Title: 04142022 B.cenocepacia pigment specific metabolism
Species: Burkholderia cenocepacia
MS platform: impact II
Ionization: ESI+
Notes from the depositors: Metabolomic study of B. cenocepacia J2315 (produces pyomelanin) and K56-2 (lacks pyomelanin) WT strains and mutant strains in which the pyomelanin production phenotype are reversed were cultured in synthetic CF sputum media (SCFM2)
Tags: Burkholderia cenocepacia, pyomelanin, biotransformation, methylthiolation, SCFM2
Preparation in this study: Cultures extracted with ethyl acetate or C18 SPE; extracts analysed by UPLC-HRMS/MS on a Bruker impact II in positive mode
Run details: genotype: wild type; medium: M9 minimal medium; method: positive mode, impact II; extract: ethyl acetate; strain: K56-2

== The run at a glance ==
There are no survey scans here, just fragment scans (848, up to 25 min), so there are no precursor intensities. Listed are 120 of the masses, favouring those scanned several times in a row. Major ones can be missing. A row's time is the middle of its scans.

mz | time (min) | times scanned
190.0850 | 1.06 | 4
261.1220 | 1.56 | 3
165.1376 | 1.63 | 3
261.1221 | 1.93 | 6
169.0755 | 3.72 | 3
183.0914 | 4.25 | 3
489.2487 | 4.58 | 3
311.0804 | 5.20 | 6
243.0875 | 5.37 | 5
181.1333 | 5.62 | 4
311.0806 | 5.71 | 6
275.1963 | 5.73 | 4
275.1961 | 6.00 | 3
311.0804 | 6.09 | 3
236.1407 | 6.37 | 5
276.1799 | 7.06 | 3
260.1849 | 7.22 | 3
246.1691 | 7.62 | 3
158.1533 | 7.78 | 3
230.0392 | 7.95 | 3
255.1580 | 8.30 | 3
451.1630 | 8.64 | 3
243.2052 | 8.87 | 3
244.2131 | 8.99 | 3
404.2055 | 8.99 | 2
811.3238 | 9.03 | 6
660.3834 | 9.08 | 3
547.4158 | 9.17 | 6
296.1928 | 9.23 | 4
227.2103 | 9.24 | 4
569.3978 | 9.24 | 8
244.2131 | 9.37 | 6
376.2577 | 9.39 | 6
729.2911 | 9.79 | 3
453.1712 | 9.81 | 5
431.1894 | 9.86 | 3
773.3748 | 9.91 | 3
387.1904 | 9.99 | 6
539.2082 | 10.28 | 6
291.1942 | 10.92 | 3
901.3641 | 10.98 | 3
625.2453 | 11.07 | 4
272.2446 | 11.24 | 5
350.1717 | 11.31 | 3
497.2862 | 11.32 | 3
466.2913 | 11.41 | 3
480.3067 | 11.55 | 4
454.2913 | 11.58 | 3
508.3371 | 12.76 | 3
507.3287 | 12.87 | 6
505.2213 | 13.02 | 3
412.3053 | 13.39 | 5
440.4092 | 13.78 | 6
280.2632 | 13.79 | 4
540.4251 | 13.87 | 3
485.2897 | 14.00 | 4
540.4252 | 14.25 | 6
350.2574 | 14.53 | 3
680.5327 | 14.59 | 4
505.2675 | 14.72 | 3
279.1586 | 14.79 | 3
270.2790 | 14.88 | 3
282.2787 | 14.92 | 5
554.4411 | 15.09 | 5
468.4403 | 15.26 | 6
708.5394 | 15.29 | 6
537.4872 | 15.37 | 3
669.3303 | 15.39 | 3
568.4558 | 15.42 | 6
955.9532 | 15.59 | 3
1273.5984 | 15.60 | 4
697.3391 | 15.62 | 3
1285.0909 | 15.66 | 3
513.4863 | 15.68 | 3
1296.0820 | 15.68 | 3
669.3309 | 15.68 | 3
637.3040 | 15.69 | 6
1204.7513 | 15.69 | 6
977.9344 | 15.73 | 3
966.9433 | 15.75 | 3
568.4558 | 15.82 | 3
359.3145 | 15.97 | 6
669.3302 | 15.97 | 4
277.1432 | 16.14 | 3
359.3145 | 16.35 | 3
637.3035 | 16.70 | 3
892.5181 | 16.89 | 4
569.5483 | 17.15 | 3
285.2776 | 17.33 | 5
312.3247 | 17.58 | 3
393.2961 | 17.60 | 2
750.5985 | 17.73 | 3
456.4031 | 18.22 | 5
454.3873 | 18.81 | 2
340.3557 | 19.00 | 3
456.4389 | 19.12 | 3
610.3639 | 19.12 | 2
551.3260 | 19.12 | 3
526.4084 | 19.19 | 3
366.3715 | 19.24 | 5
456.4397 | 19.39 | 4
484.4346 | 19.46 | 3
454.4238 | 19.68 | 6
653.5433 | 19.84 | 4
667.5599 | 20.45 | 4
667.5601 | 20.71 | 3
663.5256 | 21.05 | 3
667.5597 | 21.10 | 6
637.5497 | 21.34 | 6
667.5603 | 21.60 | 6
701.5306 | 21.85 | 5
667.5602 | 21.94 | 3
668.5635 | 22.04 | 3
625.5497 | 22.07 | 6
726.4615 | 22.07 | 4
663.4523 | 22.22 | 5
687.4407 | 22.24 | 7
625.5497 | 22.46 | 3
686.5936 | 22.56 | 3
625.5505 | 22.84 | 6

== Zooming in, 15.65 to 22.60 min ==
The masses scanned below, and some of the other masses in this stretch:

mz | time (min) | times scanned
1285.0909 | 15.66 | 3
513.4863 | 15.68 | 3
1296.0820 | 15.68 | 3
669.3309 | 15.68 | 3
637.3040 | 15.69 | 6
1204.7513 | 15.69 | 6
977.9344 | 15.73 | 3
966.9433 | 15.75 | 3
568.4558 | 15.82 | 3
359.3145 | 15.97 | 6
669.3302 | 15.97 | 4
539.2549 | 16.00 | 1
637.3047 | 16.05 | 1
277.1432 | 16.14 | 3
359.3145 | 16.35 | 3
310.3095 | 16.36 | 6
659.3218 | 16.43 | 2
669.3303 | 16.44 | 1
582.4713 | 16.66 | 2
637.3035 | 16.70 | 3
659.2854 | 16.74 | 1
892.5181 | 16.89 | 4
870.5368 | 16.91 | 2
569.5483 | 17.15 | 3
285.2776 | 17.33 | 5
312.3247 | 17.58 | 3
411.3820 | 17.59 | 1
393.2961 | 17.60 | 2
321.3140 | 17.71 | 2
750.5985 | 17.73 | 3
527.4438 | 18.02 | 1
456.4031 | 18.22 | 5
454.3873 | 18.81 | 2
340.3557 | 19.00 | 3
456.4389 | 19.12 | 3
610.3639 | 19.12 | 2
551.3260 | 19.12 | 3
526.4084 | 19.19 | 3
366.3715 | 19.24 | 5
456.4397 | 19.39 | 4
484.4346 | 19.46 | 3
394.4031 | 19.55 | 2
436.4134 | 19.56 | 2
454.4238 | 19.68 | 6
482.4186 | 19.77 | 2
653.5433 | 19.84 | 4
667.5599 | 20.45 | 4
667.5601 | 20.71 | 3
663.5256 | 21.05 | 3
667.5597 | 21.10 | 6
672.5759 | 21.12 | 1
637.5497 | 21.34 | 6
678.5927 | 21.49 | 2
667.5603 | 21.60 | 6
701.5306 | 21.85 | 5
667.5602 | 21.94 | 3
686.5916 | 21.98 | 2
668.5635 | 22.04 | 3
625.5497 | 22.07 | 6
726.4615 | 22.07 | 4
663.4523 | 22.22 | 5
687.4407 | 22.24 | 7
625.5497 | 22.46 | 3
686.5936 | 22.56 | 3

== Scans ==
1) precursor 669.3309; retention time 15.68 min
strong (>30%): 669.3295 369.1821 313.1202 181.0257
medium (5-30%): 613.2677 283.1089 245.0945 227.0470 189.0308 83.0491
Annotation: Best ion formula, uncertain: C34H55O9P2+. Confidence 0.57.
Fragment ions:
83.0491 = C5H7O+
181.0257 = C5H10O5P+
189.0308 = C7H10O4P+
227.0470 = C10H12O4P+
283.1089 = C14H20O4P+
369.1821 = C19H30O5P+
613.2677 = C30H47O9P2+
669.3295 = C34H55O9P2+ (precursor)

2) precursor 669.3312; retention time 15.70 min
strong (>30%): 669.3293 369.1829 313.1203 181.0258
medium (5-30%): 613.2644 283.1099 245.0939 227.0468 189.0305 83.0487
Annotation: Best ion formula, uncertain: C34H55O9P2+. Confidence 0.57.
Fragment ions:
83.0487 = C5H7O+
181.0258 = C5H10O5P+
189.0305 = C7H10O4P+
227.0468 = C10H12O4P+
245.0939 = C11H18O4P+
369.1829 = C19H30O5P+
613.2644 = C30H47O9P2+
669.3293 = C34H55O9P2+ (precursor)

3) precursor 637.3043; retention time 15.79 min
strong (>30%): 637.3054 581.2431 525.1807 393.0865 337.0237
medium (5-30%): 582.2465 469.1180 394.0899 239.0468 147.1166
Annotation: Best ion formula, uncertain: C33H51O8P2+. Confidence 0.58.
Fragment ions:
147.1166 = C11H15+
239.0468 = C11H12O4P+
393.0865 = C15H23O8P2+
469.1180 = C21H27O8P2+
525.1807 = C25H35O8P2+
581.2431 = C29H43O8P2+
637.3054 = C33H51O8P2+ (precursor)
Candidates for C33H50O8P2 [M+H]+, with the chance of each:
CC(C)(C)c1ccc(OP2(=O)OCC3(CO2)COP(=O)(Oc2ccc(C(C)(C)C)cc2C(C)(C)C)OC3)c(C(C)(C)C)c1 (0.47)
not listed (0.53)

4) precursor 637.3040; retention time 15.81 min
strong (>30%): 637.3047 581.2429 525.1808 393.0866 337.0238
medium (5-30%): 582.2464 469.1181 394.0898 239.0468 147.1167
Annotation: Best ion formula, uncertain: C33H51O8P2+. Confidence 0.58.
Fragment ions:
147.1167 = C11H15+
239.0468 = C11H12O4P+
393.0866 = C15H23O8P2+
469.1181 = C21H27O8P2+
525.1808 = C25H35O8P2+
581.2429 = C29H43O8P2+
637.3047 = C33H51O8P2+ (precursor)
Candidates for C33H50O8P2 [M+H]+, with the chance of each:
CC(C)(C)c1ccc(OP2(=O)OCC3(CO2)COP(=O)(Oc2ccc(C(C)(C)C)cc2C(C)(C)C)OC3)c(C(C)(C)C)c1 (0.47)
not listed (0.53)

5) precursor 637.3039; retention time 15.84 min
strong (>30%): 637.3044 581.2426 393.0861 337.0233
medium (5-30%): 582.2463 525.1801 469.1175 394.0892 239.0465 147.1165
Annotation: Best ion formula, uncertain: C33H51O8P2+. Confidence 0.58.
Fragment ions:
147.1165 = C11H15+
239.0465 = C11H12O4P+
393.0861 = C15H23O8P2+
469.1175 = C21H27O8P2+
525.1801 = C25H35O8P2+
581.2426 = C29H43O8P2+
637.3044 = C33H51O8P2+ (precursor)
Candidates for C33H50O8P2 [M+H]+, with the chance of each:
CC(C)(C)c1ccc(OP2(=O)OCC3(CO2)COP(=O)(Oc2ccc(C(C)(C)C)cc2C(C)(C)C)OC3)c(C(C)(C)C)c1 (0.47)
not listed (0.53)

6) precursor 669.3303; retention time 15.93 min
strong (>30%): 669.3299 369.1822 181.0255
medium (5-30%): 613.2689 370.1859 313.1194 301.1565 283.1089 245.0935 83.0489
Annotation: Best ion formula, uncertain: C34H55O9P2+. Confidence 0.57.
Fragment ions:
83.0489 = C5H7O+
181.0255 = C5H10O5P+
245.0935 = C11H18O4P+
283.1089 = C14H20O4P+
313.1194 = C15H22O5P+
369.1822 = C19H30O5P+
613.2689 = C30H47O9P2+
669.3299 = C34H55O9P2+ (precursor)

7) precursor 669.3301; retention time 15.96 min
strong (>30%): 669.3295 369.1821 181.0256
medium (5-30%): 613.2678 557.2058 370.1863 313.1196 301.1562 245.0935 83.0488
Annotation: Best ion formula, uncertain: C34H55O9P2+. Confidence 0.57.
Fragment ions:
83.0488 = C5H7O+
181.0256 = C5H10O5P+
245.0935 = C11H18O4P+
369.1821 = C19H30O5P+
557.2058 = C26H39O9P2+
613.2678 = C30H47O9P2+
669.3295 = C34H55O9P2+ (precursor)

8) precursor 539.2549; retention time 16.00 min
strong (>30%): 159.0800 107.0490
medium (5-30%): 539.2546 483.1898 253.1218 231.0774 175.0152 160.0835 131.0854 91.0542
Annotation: Fragments with one fitting formula: 131.0854 C10H11+, 91.0542 C7H7+.

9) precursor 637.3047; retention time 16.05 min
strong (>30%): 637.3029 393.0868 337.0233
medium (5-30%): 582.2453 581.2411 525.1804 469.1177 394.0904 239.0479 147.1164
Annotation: Likely formula C33H50O8P2 ([M+H]+, ion C33H51O8P2+). Confidence 0.79.
Fragment ions:
147.1164 = C11H15+
393.0868 = C15H23O8P2+
469.1177 = C21H27O8P2+
525.1804 = C25H35O8P2+
581.2411 = C29H43O8P2+
637.3029 = C33H51O8P2+ (precursor)
Candidates for C33H50O8P2 [M+H]+, with the chance of each:
CC(C)(C)c1ccc(OP2(=O)OCC3(CO2)COP(=O)(Oc2ccc(C(C)(C)C)cc2C(C)(C)C)OC3)c(C(C)(C)C)c1 (0.48)
not listed (0.52)

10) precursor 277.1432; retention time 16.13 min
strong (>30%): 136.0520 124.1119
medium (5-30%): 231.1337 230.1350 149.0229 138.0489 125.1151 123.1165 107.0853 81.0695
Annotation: Fragments with one fitting formula: 124.1119 C8H14N+, 123.1165 C9H15+, 107.0853 C8H11+, 81.0695 C6H9+.

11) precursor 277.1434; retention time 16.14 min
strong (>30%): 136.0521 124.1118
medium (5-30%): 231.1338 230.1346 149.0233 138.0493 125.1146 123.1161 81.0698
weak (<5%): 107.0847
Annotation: Fragments with one fitting formula: 124.1118 C8H14N+, 123.1161 C9H15+, 81.0698 C6H9+.

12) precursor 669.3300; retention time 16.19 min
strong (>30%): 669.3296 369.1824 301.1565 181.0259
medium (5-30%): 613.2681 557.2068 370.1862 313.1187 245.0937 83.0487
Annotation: Best ion formula, uncertain: C34H55O9P2+. Confidence 0.57.
Fragment ions:
83.0487 = C5H7O+
181.0259 = C5H10O5P+
245.0937 = C11H18O4P+
313.1187 = C15H22O5P+
369.1824 = C19H30O5P+
557.2068 = C26H39O9P2+
613.2681 = C30H47O9P2+
669.3296 = C34H55O9P2+ (precursor)

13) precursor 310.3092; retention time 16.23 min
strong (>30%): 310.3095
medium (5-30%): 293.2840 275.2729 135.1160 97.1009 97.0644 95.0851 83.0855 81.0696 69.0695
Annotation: Likely formula C20H39NO ([M+H]+, ion C20H40NO+). Confidence 0.81.
Fragment ions:
69.0695 = C5H9+
81.0696 = C6H9+
83.0855 = C6H11+
95.0851 = C7H11+
97.0644 = C6H9O+
97.1009 = C7H13+
135.1160 = C10H15+
275.2729 = C20H35+
293.2840 = C20H37O+
310.3095 = C20H40NO+ (precursor)

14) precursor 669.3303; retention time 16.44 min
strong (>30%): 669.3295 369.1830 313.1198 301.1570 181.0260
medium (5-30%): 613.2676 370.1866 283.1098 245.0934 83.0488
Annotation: Best ion formula, uncertain: C34H55O9P2+. Confidence 0.57.
Fragment ions:
83.0488 = C5H7O+
181.0260 = C5H10O5P+
245.0934 = C11H18O4P+
369.1830 = C19H30O5P+
613.2676 = C30H47O9P2+
669.3295 = C34H55O9P2+ (precursor)

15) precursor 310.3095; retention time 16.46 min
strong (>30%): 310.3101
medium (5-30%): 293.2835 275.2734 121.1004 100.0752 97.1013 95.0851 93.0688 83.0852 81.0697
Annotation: Likely formula C20H39NO ([M+H]+, ion C20H40NO+). Confidence 0.81.
Fragment ions:
81.0697 = C6H9+
83.0852 = C6H11+
93.0688 = C7H9+
95.0851 = C7H11+
97.1013 = C7H13+
100.0752 = C5H10NO+
121.1004 = C9H13+
275.2734 = C20H35+
293.2835 = C20H37O+
310.3101 = C20H40NO+ (precursor)

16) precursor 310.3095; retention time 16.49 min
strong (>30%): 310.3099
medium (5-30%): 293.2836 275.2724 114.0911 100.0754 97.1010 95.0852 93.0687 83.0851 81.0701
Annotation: Likely formula C20H39NO ([M+H]+, ion C20H40NO+). Confidence 0.82.
Fragment ions:
81.0701 = C6H9+
83.0851 = C6H11+
93.0687 = C7H9+
95.0852 = C7H11+
97.1010 = C7H13+
100.0754 = C5H10NO+
114.0911 = C6H12NO+
275.2724 = C20H35+
293.2836 = C20H37O+
310.3099 = C20H40NO+ (precursor)

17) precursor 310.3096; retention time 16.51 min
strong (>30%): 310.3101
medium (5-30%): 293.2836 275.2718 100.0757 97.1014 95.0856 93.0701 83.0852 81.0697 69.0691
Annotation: Probably FA 20:1 amide, C20H39NO, as [M+H]+. Confidence 0.89.
Fragment ions:
69.0691 = C5H9+
81.0697 = C6H9+
83.0852 = C6H11+
93.0701 = C7H9+
95.0856 = C7H11+
97.1014 = C7H13+
100.0757 = C5H10NO+
275.2718 = C20H35+
293.2836 = C20H37O+
310.3101 = C20H40NO+ (precursor)

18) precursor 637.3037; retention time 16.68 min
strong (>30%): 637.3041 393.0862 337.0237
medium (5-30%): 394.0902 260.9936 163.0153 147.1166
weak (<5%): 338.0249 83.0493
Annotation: Fragments with one fitting formula: 147.1166 C11H15+, 83.0493 C5H7O+.

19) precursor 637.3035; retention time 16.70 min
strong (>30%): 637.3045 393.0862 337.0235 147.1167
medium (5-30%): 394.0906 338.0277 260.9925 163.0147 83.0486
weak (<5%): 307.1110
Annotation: Fragments with one fitting formula: 147.1167 C11H15+.

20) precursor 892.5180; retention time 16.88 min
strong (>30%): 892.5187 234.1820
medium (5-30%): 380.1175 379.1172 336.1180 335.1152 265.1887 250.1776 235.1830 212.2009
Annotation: Not annotated.

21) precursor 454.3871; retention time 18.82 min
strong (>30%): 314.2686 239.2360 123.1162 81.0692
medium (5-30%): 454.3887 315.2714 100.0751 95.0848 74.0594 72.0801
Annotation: The ion is C27H52NO4+. Confidence 0.96.
Fragment ions:
72.0801 = C4H10N+
74.0594 = C3H8NO+
81.0692 = C6H9+
95.0848 = C7H11+
100.0751 = C5H10NO+
123.1162 = C9H15+
239.2360 = C16H31O+
314.2686 = C18H36NO3+
454.3887 = C27H52NO4+ (precursor)

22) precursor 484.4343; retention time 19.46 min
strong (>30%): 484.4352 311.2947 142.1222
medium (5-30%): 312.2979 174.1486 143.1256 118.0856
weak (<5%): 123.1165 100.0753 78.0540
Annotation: Best ion formula, uncertain: C29H58NO4+. Confidence 0.82.
Fragment ions:
100.0753 = C5H10NO+
118.0856 = C5H12NO2+
123.1165 = C9H15+
142.1222 = C8H16NO+
174.1486 = C9H20NO2+
311.2947 = C20H39O2+
484.4352 = C29H58NO4+ (precursor)

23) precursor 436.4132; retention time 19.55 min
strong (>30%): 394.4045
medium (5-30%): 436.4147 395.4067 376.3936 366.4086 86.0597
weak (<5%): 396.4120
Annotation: The ion is C28H54NO2+. This ion alone may not settle the call. Confidence 0.95.
Fragment ions:
86.0597 = C4H8NO+
366.4086 = C25H52N+
376.3936 = C26H50N+
394.4045 = C26H52NO+
436.4147 = C28H54NO2+ (precursor)

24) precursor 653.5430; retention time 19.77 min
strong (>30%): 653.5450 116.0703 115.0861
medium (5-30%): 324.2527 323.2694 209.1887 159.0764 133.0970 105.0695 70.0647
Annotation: The ion is C38H73N2O6+. Confidence 1.00. Likely class: Carboxylic acids and derivatives.
Fragment ions:
70.0647 = C4H8N+
105.0695 = C8H9+
115.0861 = C5H11N2O+
116.0703 = C5H10NO2+
133.0970 = C5H13N2O2+
159.0764 = C6H11N2O3+
209.1887 = C14H25O+
323.2694 = C19H35N2O2+
324.2527 = C19H34NO3+
653.5450 = C38H73N2O6+ (precursor)

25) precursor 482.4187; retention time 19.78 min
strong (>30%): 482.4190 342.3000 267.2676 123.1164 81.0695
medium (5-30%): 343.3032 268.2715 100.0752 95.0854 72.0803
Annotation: Best ion formula, uncertain: C29H56NO4+. Confidence 0.89.
Fragment ions:
72.0803 = C4H10N+
81.0695 = C6H9+
95.0854 = C7H11+
100.0752 = C5H10NO+
123.1164 = C9H15+
267.2676 = C18H35O+
342.3000 = C20H40NO3+
482.4190 = C29H56NO4+ (precursor)

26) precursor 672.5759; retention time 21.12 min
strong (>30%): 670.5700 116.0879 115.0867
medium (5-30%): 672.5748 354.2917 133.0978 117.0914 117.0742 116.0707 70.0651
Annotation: Fragments with one fitting formula: 117.0914 C6H13O2+, 116.0707 C5H10NO2+, 115.0867 C5H11N2O+, 70.0651 C4H8N+. Often a marker: 70.0651 (proline immonium); isomers are possible.

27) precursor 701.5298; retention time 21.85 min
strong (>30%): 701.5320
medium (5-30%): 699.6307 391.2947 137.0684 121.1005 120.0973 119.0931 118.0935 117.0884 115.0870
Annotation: Fragments with one fitting formula: 121.1005 C9H13+, 115.0870 C5H11N2O+.

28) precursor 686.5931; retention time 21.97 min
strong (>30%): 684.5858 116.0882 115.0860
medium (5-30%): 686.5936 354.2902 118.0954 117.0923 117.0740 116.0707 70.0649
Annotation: Fragments with one fitting formula: 116.0707 C5H10NO2+, 115.0860 C5H11N2O+, 70.0649 C4H8N+. Often a marker: 70.0649 (proline immonium); isomers are possible.

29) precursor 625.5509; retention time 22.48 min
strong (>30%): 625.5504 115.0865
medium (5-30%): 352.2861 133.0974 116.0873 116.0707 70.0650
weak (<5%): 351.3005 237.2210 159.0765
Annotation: Tentatively CCCCCCCCCCCCCCCC(=O)OC(CCCCCCCCCCCCC)CC(=O)NC(CCCN)C(=O)O or a related isomer (C37H72N2O5, [M+H]+). Confidence 0.52.
Fragment ions:
70.0650 = C4H8N+
115.0865 = C5H11N2O+
116.0707 = C5H10NO2+
133.0974 = C5H13N2O2+
237.2210 = C16H29O+
351.3005 = C21H39N2O2+
352.2861 = C21H38NO3+
625.5504 = C37H73N2O5+ (precursor)
Candidates for C37H72N2O5 [M+H]+, with the chance of each:
CCCCCCCCCCCCCCCC(=O)OC(CCCCCCCCCCCCC)CC(=O)NC(CCCN)C(=O)O (0.42)
CCCCCCCCCCCCCCCC(=O)OC(CCCCCCCC)CCCCCCC(=O)NC(CCCN)C(=O)O (0.04)
not listed (0.54)

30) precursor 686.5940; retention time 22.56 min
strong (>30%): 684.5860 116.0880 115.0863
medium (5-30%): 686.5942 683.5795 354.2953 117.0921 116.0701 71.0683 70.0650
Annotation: Fragments with one fitting formula: 116.0701 C5H10NO2+, 115.0863 C5H11N2O+, 70.0650 C4H8N+. Often a marker: 70.0650 (proline immonium); isomers are possible.

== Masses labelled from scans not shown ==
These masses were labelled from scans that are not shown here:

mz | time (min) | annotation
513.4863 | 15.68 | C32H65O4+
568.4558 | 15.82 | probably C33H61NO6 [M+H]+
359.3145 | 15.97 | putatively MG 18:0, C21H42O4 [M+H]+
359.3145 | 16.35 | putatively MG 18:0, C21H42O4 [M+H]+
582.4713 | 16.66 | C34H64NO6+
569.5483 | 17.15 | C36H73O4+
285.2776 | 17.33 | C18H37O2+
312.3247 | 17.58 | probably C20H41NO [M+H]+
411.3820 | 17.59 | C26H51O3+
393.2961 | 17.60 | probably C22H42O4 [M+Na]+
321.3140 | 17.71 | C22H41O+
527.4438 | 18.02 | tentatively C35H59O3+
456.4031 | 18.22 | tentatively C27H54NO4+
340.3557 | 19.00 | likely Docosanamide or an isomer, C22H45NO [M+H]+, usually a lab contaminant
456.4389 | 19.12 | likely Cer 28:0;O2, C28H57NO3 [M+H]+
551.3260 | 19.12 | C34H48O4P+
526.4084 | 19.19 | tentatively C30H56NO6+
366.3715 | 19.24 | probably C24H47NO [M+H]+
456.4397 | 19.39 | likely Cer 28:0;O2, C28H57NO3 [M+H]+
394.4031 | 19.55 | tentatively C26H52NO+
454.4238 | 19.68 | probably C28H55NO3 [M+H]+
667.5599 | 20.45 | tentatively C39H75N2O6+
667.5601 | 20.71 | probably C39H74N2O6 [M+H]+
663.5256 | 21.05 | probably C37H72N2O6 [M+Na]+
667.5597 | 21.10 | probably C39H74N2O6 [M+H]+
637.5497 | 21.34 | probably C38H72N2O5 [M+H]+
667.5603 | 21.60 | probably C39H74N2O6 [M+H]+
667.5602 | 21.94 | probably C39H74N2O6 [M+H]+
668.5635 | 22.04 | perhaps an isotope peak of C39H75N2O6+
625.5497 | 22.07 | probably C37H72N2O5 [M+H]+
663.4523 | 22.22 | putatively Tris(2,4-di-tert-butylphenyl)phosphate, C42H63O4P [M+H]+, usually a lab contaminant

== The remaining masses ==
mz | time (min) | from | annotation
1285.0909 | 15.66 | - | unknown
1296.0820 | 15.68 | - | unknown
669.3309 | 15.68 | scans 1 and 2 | tentatively C34H55O9P2+
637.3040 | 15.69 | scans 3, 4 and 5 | tentatively C33H51O8P2+
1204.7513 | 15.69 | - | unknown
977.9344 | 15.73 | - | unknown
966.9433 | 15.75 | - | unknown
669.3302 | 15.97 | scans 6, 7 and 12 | tentatively C34H55O9P2+
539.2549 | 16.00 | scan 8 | unknown
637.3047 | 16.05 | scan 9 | probably C33H50O8P2 [M+H]+
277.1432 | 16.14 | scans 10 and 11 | unknown
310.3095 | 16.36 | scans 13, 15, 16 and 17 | likely FA 20:1 amide, C20H39NO [M+H]+, usually a lab contaminant
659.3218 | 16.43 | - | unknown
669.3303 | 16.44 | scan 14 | tentatively C34H55O9P2+
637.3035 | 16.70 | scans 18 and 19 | unknown
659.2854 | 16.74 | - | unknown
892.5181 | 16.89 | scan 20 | unknown
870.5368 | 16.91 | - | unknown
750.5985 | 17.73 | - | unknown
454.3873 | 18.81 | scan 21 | C27H52NO4+
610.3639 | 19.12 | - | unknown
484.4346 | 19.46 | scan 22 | tentatively C29H58NO4+
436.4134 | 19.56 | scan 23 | probably C28H54NO2+
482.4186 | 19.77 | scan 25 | tentatively C29H56NO4+
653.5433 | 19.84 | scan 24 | C38H73N2O6+
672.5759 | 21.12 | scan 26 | unknown
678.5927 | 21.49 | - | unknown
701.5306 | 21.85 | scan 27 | unknown
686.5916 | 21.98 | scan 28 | unknown
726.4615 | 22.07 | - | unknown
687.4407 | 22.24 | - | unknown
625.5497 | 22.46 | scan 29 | tentatively CCCCCCCCCCCCCCCC(=O)OC(CCCCCCCCCCCCC)CC(=O)NC(CCCN)C(=O)O or an isomer, C37H72N2O5 [M+H]+
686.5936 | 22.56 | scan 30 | unknown